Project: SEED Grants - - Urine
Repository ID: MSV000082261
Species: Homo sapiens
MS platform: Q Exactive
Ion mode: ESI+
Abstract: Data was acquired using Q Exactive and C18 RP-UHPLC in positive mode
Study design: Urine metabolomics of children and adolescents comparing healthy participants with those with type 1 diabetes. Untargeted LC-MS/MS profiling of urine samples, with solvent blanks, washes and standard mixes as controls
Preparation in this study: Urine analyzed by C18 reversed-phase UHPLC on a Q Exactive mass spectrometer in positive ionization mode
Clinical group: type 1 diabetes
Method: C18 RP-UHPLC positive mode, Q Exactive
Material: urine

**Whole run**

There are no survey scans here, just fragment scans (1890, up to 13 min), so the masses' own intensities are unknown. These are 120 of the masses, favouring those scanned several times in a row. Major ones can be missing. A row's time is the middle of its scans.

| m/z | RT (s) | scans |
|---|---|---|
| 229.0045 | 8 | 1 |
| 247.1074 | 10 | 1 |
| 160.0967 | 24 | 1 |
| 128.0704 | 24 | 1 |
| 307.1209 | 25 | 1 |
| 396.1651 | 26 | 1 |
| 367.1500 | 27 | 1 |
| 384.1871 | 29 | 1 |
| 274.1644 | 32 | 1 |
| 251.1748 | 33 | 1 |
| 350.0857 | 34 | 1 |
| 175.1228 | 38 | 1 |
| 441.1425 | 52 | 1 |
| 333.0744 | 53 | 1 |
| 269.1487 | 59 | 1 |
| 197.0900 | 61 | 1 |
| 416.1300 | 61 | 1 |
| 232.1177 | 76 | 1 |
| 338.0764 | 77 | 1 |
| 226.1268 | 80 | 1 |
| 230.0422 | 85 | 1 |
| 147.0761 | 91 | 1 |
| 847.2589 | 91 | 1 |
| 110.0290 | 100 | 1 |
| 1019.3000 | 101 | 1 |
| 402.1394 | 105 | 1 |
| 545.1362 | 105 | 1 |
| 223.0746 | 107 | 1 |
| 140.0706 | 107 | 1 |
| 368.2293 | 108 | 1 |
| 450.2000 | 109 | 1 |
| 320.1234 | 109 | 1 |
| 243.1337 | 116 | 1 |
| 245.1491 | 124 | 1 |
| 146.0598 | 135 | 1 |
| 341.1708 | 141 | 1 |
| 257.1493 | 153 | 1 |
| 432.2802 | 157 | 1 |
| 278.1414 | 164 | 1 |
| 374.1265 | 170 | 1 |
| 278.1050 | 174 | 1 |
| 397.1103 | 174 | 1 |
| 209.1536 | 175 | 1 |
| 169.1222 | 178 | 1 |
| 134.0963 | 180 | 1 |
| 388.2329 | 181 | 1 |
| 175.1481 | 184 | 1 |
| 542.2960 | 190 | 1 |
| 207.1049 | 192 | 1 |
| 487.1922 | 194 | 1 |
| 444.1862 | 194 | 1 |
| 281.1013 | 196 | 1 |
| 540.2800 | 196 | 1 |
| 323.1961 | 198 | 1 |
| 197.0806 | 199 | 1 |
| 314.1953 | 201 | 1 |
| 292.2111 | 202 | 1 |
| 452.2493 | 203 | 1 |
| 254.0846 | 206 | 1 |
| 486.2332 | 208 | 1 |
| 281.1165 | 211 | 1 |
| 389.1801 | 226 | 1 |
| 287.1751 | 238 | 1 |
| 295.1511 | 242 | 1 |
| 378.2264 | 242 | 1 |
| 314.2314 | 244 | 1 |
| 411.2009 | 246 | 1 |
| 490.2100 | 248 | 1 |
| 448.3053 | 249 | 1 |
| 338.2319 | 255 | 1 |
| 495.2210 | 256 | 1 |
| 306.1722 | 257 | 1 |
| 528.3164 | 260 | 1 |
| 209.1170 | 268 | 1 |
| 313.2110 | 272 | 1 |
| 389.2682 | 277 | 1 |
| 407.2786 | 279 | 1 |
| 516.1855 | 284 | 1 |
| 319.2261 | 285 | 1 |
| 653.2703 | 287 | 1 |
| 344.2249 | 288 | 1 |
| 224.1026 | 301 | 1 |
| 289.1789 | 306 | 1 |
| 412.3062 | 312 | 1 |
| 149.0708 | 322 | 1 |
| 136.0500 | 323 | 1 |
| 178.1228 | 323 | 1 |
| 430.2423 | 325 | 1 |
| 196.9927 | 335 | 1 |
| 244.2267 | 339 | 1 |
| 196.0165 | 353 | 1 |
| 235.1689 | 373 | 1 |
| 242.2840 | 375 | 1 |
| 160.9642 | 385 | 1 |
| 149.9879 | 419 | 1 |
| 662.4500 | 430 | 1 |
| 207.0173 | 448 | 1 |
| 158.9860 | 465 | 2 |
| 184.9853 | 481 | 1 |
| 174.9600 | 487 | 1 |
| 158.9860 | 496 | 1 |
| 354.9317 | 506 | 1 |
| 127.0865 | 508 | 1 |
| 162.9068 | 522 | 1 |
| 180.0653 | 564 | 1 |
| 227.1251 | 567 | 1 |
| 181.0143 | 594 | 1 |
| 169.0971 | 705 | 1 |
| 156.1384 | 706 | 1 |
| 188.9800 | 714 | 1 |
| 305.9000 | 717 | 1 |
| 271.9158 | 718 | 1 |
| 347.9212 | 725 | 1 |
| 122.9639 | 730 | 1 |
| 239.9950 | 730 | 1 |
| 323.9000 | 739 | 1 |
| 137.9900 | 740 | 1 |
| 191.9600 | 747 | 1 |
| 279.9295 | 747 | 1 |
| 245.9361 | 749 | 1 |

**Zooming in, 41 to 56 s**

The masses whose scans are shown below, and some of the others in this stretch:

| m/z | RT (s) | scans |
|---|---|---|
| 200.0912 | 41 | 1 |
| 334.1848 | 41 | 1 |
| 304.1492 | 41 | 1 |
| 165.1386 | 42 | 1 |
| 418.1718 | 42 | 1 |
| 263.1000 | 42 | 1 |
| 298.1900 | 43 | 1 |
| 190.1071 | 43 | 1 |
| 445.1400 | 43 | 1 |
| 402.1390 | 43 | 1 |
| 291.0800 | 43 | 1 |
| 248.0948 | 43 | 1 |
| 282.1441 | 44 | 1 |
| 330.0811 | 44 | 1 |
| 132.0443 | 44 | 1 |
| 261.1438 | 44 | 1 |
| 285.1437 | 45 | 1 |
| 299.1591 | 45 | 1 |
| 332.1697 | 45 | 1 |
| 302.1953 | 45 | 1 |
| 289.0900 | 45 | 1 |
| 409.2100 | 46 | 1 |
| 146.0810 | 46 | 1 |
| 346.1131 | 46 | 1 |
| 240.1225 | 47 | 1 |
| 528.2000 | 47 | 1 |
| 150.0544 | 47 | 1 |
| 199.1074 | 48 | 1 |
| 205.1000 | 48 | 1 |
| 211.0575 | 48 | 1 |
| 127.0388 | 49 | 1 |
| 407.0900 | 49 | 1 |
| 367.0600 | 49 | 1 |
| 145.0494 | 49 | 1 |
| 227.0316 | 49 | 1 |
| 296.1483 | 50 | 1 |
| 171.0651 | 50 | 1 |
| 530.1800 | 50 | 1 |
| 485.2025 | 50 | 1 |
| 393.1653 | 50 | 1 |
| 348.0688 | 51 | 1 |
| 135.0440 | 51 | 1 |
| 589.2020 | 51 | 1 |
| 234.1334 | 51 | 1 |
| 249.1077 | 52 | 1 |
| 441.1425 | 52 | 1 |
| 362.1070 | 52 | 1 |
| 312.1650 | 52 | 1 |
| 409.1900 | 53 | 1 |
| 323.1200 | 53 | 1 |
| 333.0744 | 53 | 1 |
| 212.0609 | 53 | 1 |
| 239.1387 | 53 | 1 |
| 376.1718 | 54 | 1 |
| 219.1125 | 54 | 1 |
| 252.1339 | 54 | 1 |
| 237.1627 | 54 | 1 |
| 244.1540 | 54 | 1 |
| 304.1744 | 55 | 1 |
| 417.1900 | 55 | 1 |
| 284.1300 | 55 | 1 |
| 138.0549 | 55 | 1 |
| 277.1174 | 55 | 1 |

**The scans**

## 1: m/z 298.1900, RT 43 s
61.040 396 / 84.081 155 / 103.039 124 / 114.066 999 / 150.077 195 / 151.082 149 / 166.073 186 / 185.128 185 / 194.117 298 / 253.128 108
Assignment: Low-mass fragments fit 84.081 C5H10N+. No formula scored well. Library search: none.

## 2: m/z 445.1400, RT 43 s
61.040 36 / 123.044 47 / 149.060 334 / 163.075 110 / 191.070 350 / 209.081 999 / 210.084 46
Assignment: Candidate ion formulas, none certain: C25H21N2O6+, score 0.15. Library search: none.

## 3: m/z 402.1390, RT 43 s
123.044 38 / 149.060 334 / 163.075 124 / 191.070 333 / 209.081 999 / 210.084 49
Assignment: Likely formula C17H20O10 ([M+NH4]+, ion C17H24NO10+). (p = 0.98).
Peak assignments: 149.060: C9H9O2+ | 163.075: C10H11O2+ | 191.070: C11H11O3+ | 209.081: C11H13O4+
Chance of each structure for C17H20O10 [M+NH4]+: O=C1CCC(Cc2ccc(O)c(OC3OC(C(=O)O)C(O)C(O)C3O)c2)O1 0.18 | O=C1CCC(Cc2ccc(OC3OC(C(=O)O)C(O)C(O)C3O)c(O)c2)O1 0.10 | not listed 0.72

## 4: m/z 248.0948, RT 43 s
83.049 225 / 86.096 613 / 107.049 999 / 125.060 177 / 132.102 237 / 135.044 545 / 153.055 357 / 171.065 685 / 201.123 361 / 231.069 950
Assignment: Composition C10H18NO4S+; not identified further. (p = 0.99).
Peak assignments: 83.049: C5H7O+ | 107.049: C7H7O+ | 125.060: C7H9O2+ | 135.044: C8H7O2+ | 153.055: C8H9O3+ | 171.065: C8H11O4+ (C2H7NS lost) | 231.069: C10H15O4S+ (NH3 lost)

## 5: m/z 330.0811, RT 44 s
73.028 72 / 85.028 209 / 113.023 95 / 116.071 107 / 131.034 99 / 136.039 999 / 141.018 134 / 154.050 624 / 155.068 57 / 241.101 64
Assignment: Likely formula C13H15NO9 ([M+H]+, ion C13H16NO9+). (p = 0.97). Likely class: Organooxygen compounds.
Peak assignments: 73.028: C3H5O2+ | 85.028: C4H5O2+ | 113.023: C5H5O3+ | 116.071: C5H10NO2+ | 131.034: C5H7O4+ | 136.039: C7H6NO2+ | 141.018: C6H5O4+ | 154.050: C7H8NO3+

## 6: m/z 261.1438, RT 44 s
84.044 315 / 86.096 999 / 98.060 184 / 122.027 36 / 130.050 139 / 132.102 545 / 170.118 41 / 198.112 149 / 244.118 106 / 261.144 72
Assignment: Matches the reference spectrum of gamma-Glutamylleucine. Formula C11H20N2O5, ion [M+H]+, structure C(O)(CCC(N)C(=O)O)=NC(CC(C)C)C(=O)O. No standard was run, so an isomer is possible. Compound class: Organic acids and derivatives > Carboxylic acids and derivatives.
Peak assignments: 84.044: C4H6NO+ | 86.096: C5H12N+ | 130.050: C5H8NO3+ | 132.102: C6H14NO2+ | 170.118: C9H16NO2+ (C2H5NO3 lost) | 198.112: C10H16NO3+ (CH5NO2 lost) | 244.118: C11H18NO5+ (NH3 lost) | 261.144: C11H21N2O5+ (precursor)

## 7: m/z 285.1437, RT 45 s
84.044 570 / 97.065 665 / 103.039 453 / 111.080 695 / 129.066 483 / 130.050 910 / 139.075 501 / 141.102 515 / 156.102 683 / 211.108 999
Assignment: Ion formula probably C13H21N2O5+. (p = 0.56).
Peak assignments: 84.044: C4H6NO+ | 97.065: C6H9O+ | 103.039: C4H7O3+ | 111.080: C7H11O+ | 129.066: C5H9N2O2+ | 130.050: C5H8NO3+ | 139.075: C8H11O2+ | 141.102: C7H13N2O+ | 156.102: C8H14NO2+ | 211.108: C10H15N2O3+ (C3H6O2 lost)

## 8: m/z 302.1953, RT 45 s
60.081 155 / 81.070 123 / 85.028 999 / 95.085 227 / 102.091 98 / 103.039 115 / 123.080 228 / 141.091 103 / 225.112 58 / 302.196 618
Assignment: acylcarnitine; CAR 8:1;O; C15H27NO5; [M+H]+.
Peak assignments: 60.081: C3H10N+ | 81.070: C6H9+ | 85.028: C4H5O2+ | 95.085: C7H11+ | 102.091: C5H12NO+ | 103.039: C4H7O3+ | 123.080: C8H11O+ | 141.091: C8H13O2+ | 225.112: C12H17O4+ | 302.196: C15H28NO5+ (precursor)

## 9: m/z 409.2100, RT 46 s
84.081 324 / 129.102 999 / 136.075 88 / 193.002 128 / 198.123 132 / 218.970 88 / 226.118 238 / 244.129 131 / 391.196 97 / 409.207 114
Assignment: Tentatively Asp-Lys-Phe, NCCCCC(NC(=O)C(N)CC(=O)O)C(=O)NC(Cc1ccccc1)C(=O)O or a related isomer (C19H28N4O6, [M+H]+). (p = 0.58). Likely class: Polypeptides.
Peak assignments: 84.081: C5H10N+ | 129.102: C6H13N2O+ | 136.075: C8H10NO+ | 198.123: C9H16N3O2+ | 226.118: C10H16N3O3+ | 244.129: C10H18N3O4+ | 391.196: C19H27N4O5+ (H2O lost) | 409.207: C19H29N4O6+ (precursor)

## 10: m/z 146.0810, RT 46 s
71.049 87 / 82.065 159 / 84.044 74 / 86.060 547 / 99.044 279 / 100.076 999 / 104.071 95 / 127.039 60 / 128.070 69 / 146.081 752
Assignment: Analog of 3-hydroxybutyroyl 5-aminovaleric acid (CC(O)CC(=O)NCCCCC(=O)O); mass difference -58.0419, -C3H6O. So [M+H]+ of C6H11NO3. The formula is firmer than the structure.
Peak assignments: 82.065: C5H8N+ (CH2O2 + H2O lost) | 86.060: C4H8NO+ (C2H4O2 lost) | 100.076: C5H10NO+ (CH2O2 lost) | 104.071: C4H10NO2+ (C2H2O lost) | 128.070: C6H10NO2+ (H2O lost) | 146.081: C6H12NO3+ (precursor)

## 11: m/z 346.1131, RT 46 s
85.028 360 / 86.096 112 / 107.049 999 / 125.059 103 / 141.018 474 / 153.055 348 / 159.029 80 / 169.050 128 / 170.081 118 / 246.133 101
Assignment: Likely formula C14H16O9 ([M+NH4]+, ion C14H20NO9+). (p = 0.91). Likely class: Organooxygen compounds.
Peak assignments: 85.028: C4H5O2+ | 107.049: C7H7O+ | 125.059: C7H9O2+ | 141.018: C6H5O4+ | 153.055: C8H9O3+ | 159.029: C6H7O5+ | 169.050: C8H9O4+ | 170.081: C8H12NO3+ | 246.133: C11H20NO5+ (C3O4 lost)
Chance of each structure for C14H16O9 [M+NH4]+: O=C(O)Cc1ccc(OC2OC(C(=O)O)C(O)C(O)C2O)cc1 0.18 | O=C(Cc1cccc(O)c1)OC1OC(C(=O)O)C(O)C(O)C1O 0.08 | not listed 0.74

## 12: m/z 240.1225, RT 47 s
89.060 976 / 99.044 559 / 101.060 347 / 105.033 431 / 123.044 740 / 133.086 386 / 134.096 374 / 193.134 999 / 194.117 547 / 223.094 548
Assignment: Likely formula C12H17NO4 ([M+H]+, ion C12H18NO4+). (p = 0.84).
Peak assignments: 89.060: C4H9O2+ | 99.044: C5H7O2+ | 101.060: C5H9O2+ | 105.033: C7H5O+ | 123.044: C7H7O2+ | 133.086: C6H13O3+ | 134.096: C9H12N+ | 194.117: C11H16NO2+ (CH2O2 lost)
Chance of each structure for C12H17NO4 [M+H]+: CC(CO)NC(Cc1ccc(O)cc1)C(=O)O 0.29 | 3-(4-hydroxyphenyl)-2-(2-hydroxypropylamino)propanoic acid, CC(O)CNC(Cc1ccc(O)cc1)C(=O)O 0.07 | 2-amino-3-[4-(2-hydroxypropoxy)phenyl]propanoic acid, CC(O)COc1ccc(CC(N)C(=O)O)cc1 0.07 | not listed 0.57

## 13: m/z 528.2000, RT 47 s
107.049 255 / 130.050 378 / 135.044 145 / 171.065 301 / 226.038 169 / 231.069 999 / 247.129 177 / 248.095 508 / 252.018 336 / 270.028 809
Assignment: Low-mass fragments fit 130.050 C5H8NO3+, 107.049 C7H7O+. No formula scored well. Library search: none.

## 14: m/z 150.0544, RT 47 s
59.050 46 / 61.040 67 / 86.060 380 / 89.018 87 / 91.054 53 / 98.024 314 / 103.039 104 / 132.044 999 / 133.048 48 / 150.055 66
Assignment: Composition C8H8NO2+; not identified further. (p = 1.00).
Peak assignments: 91.054: C7H7+ (CHNO2 lost) | 98.024: C4H4NO2+ (C4H4 lost) | 132.044: C8H6NO+ (H2O lost) | 150.055: C8H8NO2+ (precursor)

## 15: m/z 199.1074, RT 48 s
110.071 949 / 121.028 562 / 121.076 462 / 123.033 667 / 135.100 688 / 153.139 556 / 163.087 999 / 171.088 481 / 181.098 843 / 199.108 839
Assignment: Composition C9H15N2O3+; not identified further.

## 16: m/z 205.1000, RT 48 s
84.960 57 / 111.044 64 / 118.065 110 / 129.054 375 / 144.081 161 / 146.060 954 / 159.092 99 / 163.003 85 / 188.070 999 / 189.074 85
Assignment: No formula scored well. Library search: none.

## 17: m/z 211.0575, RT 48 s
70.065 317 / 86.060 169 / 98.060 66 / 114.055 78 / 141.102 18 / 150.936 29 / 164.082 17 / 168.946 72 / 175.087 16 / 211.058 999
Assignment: No formula scored well. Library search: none.

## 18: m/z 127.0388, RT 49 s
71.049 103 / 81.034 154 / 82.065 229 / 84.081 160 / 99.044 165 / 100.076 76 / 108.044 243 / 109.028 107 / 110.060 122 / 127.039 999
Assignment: Neutral losses: H2O to 109.028, CO to 99.044, CH2O2 to 81.034. Low-mass fragments fit 109.028 C6H5O2+, 99.044 C5H7O2+, 81.034 C5H5O+, 71.049 C4H7O+. No formula scored well. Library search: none.

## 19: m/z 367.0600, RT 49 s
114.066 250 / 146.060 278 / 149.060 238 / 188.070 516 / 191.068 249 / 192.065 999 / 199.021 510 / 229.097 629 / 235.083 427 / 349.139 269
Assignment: No formula scored well. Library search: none.

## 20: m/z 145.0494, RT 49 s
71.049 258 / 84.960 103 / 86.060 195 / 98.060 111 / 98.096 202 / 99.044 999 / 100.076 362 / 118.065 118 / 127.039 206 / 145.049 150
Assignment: Composition C6H9O4+; not identified further. (p = 1.00).
Peak assignments: 71.049: C4H7O+ (C2H2O3 lost) | 99.044: C5H7O2+ (CH2O2 lost) | 127.039: C6H7O3+ (H2O lost) | 145.049: C6H9O4+ (precursor)

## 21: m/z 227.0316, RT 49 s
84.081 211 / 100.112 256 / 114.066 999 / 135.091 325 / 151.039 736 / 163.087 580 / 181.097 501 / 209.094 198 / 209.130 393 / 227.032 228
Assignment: No formula scored well. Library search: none.

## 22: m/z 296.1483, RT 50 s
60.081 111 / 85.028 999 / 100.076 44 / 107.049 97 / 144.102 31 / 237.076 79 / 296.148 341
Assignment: Likely formula C15H21NO5 ([M+H]+, ion C15H22NO5+). (p = 0.86).
Peak assignments: 60.081: C3H10N+ | 85.028: C4H5O2+ | 100.076: C5H10NO+ | 107.049: C7H7O+ | 237.076: C12H13O5+ (C3H9N lost) | 296.148: C15H22NO5+ (precursor)
Chance of each structure for C15H21NO5 [M+H]+: 4-hydroxyphenylacetoylcarnitine, C[N+](C)(C)CC(CC(=O)[O-])OC(=O)Cc1ccc(O)cc1 0.26 | not listed 0.74

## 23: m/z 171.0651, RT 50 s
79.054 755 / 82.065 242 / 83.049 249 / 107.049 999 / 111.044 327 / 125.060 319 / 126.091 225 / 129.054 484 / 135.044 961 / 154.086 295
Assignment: Composition C8H11O4+; not identified further. (p = 1.00).
Peak assignments: 79.054: C6H7+ (C2H4O4 lost) | 83.049: C5H7O+ (C3H4O3 lost) | 107.049: C7H7O+ (CH2O2 + H2O lost) | 111.044: C6H7O2+ (C2H4O2 lost) | 125.060: C7H9O2+ (CH2O2 lost) | 129.054: C6H9O3+ (C2H2O lost) | 135.044: C8H7O2+ (2 H2O lost)

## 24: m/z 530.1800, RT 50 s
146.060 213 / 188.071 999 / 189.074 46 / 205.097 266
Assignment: Candidate ion formulas, none certain: C22H32N3O10S+, score 0.18. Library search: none.

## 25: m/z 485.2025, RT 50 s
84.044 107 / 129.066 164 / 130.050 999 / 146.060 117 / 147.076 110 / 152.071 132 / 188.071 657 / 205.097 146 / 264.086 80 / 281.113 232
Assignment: Likely formula C24H28N4O7 ([M+H]+, ion C24H29N4O7+). (p = 0.75). Likely class: Carboxylic acids and derivatives.
Peak assignments: 84.044: C4H6NO+ | 129.066: C5H9N2O2+ | 130.050: C5H8NO3+ | 146.060: C9H8NO+ | 147.076: C5H11N2O3+ | 152.071: C8H10NO2+ | 188.071: C11H10NO2+ | 205.097: C11H13N2O2+ | 264.086: C13H14NO5+ | 281.113: C13H17N2O5+

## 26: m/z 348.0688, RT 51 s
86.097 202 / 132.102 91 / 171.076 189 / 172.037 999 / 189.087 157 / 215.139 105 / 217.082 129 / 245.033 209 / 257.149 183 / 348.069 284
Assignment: Likely formula C14H15NO8 ([M+Na]+, ion C14H15NNaO8+). This scan alone may not settle the call. (p = 0.80).
Peak assignments: 172.037: C8H7NNaO2+ | 245.033: C12H7NO5+• | 348.069: C14H15NNaO8+ (precursor)
Chance of each structure for C14H15NO8 [M+Na]+: Dihyroxy-1H-indole glucuronide I, O=C(O)C1OC(Oc2cc3[nH]ccc3cc2O)C(O)C(O)C1O 0.06 | O=C1Nc2ccccc2C1OC1OC(C(=O)O)C(O)C(O)C1O (in silico) 0.04 | not listed 0.90

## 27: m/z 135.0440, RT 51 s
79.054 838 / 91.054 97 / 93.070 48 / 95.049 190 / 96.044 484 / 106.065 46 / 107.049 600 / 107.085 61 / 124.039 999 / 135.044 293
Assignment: Composition C8H7O2+; not identified further. Possibly formed in the source. (p = 1.00).
Peak assignments: 79.054: C6H7+ (C2O2 lost) | 91.054: C7H7+ (CO2 lost) | 107.049: C7H7O+ (CO lost) | 135.044: C8H7O2+ (precursor)

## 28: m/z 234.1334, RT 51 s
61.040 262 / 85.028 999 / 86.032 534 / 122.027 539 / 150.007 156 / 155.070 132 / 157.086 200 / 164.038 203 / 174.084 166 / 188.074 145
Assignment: Composition C10H20NO5+; not identified further. This scan alone may not settle the call.

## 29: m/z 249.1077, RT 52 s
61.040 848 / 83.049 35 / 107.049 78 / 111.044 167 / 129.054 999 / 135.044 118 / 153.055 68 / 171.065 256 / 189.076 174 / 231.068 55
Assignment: Likely formula C9H16N2O6 ([M+H]+, ion C9H17N2O6+). (p = 0.76).
Peak assignments: 107.049: C7H7O+ | 111.044: C6H7O2+ | 129.054: C6H9O3+ | 135.044: C8H7O2+ | 153.055: C8H9O3+ | 171.065: C8H11O4+ (CH6N2O2 lost) | 189.076: C8H13O5+ (CH4N2O lost)

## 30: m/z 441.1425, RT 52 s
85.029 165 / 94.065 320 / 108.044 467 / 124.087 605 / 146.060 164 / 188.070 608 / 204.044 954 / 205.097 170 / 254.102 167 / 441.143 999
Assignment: [M+H]+ of C18H24N4O7S, probably Cc1cc(C)nc(NS(=O)(=O)c2ccc(NC3OC(CO)C(O)C(O)C3O)cc2)n1. (p = 0.75). Likely class: Benzene and substituted derivatives.
Peak assignments: 85.029: C4H5O2+ | 94.065: C6H8N+ | 108.044: C6H6NO+ | 124.087: C6H10N3+ (*Nc1nc(C)cc(C)n1) | 146.060: C9H8NO+ | 188.070: C11H10NO2+ | 205.097: C11H13N2O2+ | 254.102: C12H16NO5+ (*c1ccc(NC2OC(CO)C(O)C(O)C2O)cc1) | 441.143: C18H25N4O7S+ (precursor)
Chance of each structure for C18H24N4O7S [M+H]+: Cc1cc(C)nc(NS(=O)(=O)c2ccc(NC3OC(CO)C(O)C(O)C3O)cc2)n1 0.75 | not listed 0.25

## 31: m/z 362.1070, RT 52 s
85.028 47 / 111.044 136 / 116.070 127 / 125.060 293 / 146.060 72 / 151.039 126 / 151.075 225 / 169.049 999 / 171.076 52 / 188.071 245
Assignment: Composition C14H20NO10+; not identified further. (p = 0.99).
Peak assignments: 85.028: C4H5O2+ | 111.044: C6H7O2+ | 125.060: C7H9O2+ | 151.039: C8H7O3+ | 151.075: C9H11O2+ | 169.049: C8H9O4+ | 188.071: C11H10NO2+

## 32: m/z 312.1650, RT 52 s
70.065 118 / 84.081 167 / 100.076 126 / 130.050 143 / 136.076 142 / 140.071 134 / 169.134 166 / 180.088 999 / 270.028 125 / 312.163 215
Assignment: Ion formula probably C12H26NO8+. This scan alone may not settle the call.

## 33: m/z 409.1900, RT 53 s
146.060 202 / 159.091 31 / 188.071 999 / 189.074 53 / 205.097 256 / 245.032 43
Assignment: Candidate ion formulas, none certain: C19H29N4O4S+, score 0.25. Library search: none.

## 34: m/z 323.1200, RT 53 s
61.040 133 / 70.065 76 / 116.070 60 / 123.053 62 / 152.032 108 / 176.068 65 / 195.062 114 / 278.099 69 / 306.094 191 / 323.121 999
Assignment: Likely formula C13H20N2O6 ([M+Na]+, ion C13H20N2NaO6+). (p = 0.92). Likely class: Carboxylic acids and derivatives.
Peak assignments: 70.065: C4H8N+ | 116.070: C5H10NO2+ | 123.053: C4H8N2NaO+ | 152.032: C5H7NNaO3+ | 176.068: C8H11NNaO2+ | 278.099: C12H17NNaO5+ (CH3NO lost) | 306.094: C13H17NNaO6+ (NH3 lost) | 323.121: C13H20N2NaO6+ (precursor)

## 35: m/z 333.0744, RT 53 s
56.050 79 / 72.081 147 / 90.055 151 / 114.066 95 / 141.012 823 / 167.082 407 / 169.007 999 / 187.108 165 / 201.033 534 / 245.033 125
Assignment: Tentatively COC(=O)Cc1cn(C2OC(CO)C(O)C2O)c(=S)[nH]c1=O or a related isomer (C12H16N2O7S, [M+H]+). (p = 0.51). Likely class: Pyrimidine nucleosides.
Peak assignments: 56.050: C3H6N+ | 72.081: C4H10N+ | 90.055: C3H8NO2+ | 141.012: C5H5N2OS+ | 167.082: C8H11N2O2+ | 169.007: C6H5N2O2S+ | 187.108: C8H15N2O3+ | 201.033: C7H9N2O3S+
Chance of each structure: COC(=O)Cc1cn(C2OC(CO)C(O)C2O)c(=S)[nH]c1=O as [M+H]+ 0.38 | COC(=O)Cc1cn(C2OC(CO)C(O)C2O)c(=O)[nH]c1=S as [M+H]+ 0.07 | COC(=O)CSc1[nH]c(=O)cc[n+]1C1OC(CO)C(O)C1O as [M+H]+ 0.04 | not listed 0.51

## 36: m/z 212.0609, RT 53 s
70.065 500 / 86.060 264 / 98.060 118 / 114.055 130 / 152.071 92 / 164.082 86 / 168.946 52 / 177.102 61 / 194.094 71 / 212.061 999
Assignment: Low-mass fragments fit 152.071 C8H10NO2+, 70.065 C4H8N+. No formula scored well. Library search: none.

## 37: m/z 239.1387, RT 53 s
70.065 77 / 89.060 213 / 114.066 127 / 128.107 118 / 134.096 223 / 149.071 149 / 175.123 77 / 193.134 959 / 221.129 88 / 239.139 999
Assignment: Likely formula C12H18N2O3 ([M+H]+, ion C12H19N2O3+). (p = 0.84).
Peak assignments: 70.065: C4H8N+ | 128.107: C7H14NO+ | 134.096: C9H12N+ | 149.071: C8H9N2O+ (C4H10O2 lost) | 175.123: C11H15N2+ (CH2O2 + H2O lost) | 193.134: C11H17N2O+ (CH2O2 lost) | 221.129: C12H17N2O2+ (H2O lost) | 239.139: C12H19N2O3+ (precursor)

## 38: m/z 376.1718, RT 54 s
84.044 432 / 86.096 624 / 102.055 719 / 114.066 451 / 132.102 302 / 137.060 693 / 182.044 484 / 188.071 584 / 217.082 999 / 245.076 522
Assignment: Tentatively Leu-Asp-Glu, CC(C)CC(N)C(=O)NC(CC(=O)O)C(=O)NC(CCC(=O)O)C(=O)O or a related isomer (C15H25N3O8, [M+H]+). (p = 0.51). Likely class: Polypeptides.
Peak assignments: 84.044: C4H6NO+ | 86.096: C5H12N+ | 102.055: C4H8NO2+ | 114.066: C4H8N3O+ | 132.102: C6H14NO2+ | 137.060: C8H9O2+ | 182.044: C8H8NO4+ | 188.071: C11H10NO2+ | 217.082: C8H13N2O5+ | 245.076: C9H13N2O6+

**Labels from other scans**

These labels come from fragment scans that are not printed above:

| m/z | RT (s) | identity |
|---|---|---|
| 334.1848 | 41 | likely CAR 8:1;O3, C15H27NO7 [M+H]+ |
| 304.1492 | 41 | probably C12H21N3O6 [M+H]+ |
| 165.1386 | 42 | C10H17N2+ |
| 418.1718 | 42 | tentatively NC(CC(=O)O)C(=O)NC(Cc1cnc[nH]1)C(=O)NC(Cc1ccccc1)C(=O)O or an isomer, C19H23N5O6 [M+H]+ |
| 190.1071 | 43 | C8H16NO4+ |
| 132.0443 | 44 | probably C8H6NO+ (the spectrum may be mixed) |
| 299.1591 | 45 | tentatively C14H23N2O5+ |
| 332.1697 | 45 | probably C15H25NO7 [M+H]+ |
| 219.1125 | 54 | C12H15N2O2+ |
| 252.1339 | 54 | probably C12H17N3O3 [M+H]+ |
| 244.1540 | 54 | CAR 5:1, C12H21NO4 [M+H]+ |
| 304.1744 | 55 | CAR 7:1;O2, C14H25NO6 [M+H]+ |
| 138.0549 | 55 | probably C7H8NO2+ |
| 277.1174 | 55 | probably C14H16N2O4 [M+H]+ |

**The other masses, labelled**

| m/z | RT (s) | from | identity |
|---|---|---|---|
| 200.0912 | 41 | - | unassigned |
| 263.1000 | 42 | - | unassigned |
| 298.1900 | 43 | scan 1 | unassigned |
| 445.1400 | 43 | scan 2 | unassigned |
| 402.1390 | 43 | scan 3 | probably C17H20O10 [M+NH4]+ |
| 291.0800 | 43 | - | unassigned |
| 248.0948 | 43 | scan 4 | C10H18NO4S+ |
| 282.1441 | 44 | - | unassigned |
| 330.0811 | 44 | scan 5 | probably C13H15NO9 [M+H]+ |
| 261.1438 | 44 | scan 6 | putatively gamma-Glutamylleucine or an isomer, C11H20N2O5 [M+H]+ |
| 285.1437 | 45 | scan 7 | tentatively C13H21N2O5+ |
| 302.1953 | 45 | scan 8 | CAR 8:1;O, C15H27NO5 [M+H]+ |
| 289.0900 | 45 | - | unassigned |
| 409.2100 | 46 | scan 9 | tentatively Asp-Lys-Phe or an isomer, C19H28N4O6 [M+H]+ |
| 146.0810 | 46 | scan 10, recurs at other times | probably C6H11NO3 [M+H]+ (perhaps background, or a peak's tail) |
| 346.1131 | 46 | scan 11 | probably C14H16O9 [M+NH4]+ |
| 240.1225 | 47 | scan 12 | probably C12H17NO4 [M+H]+ |
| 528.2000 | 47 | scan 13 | unassigned |
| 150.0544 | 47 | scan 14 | C8H8NO2+ |
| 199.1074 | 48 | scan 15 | probably C9H15N2O3+ |
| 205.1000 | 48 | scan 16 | unassigned |
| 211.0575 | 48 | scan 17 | unassigned |
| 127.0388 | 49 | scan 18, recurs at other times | unassigned (perhaps background, or a peak's tail) |
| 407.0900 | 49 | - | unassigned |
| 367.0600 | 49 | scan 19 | unassigned |
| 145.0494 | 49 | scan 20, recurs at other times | C6H9O4+ (perhaps background, or a peak's tail) |
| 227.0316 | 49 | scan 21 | unassigned |
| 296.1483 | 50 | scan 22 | probably C15H21NO5 [M+H]+ |
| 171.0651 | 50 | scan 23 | C8H11O4+ |
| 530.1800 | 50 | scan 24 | unassigned |
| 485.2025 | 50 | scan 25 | probably C24H28N4O7 [M+H]+ |
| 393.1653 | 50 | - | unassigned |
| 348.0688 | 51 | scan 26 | probably C14H15NO8 [M+Na]+ |
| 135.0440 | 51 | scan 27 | C8H7O2+ |
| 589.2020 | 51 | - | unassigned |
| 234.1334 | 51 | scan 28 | probably C10H20NO5+ |
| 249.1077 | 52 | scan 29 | probably C9H16N2O6 [M+H]+ |
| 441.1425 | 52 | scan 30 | likely Cc1cc(C)nc(NS(=O)(=O)c2ccc(NC3OC(CO)C(O)C(O)C3O)cc2)n1, C18H24N4O7S [M+H]+ |
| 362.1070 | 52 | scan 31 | C14H20NO10+ |
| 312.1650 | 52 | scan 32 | tentatively C12H26NO8+ |
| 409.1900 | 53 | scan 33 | unassigned |
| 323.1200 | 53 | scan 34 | probably C13H20N2O6 [M+Na]+ |
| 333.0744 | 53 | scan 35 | tentatively COC(=O)Cc1cn(C2OC(CO)C(O)C2O)c(=S)[nH]c1=O or an isomer, C12H16N2O7S [M+H]+ |
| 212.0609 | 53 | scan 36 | unassigned |
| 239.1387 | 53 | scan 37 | probably C12H18N2O3 [M+H]+ |
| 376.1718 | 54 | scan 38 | tentatively Leu-Asp-Glu or an isomer, C15H25N3O8 [M+H]+ |
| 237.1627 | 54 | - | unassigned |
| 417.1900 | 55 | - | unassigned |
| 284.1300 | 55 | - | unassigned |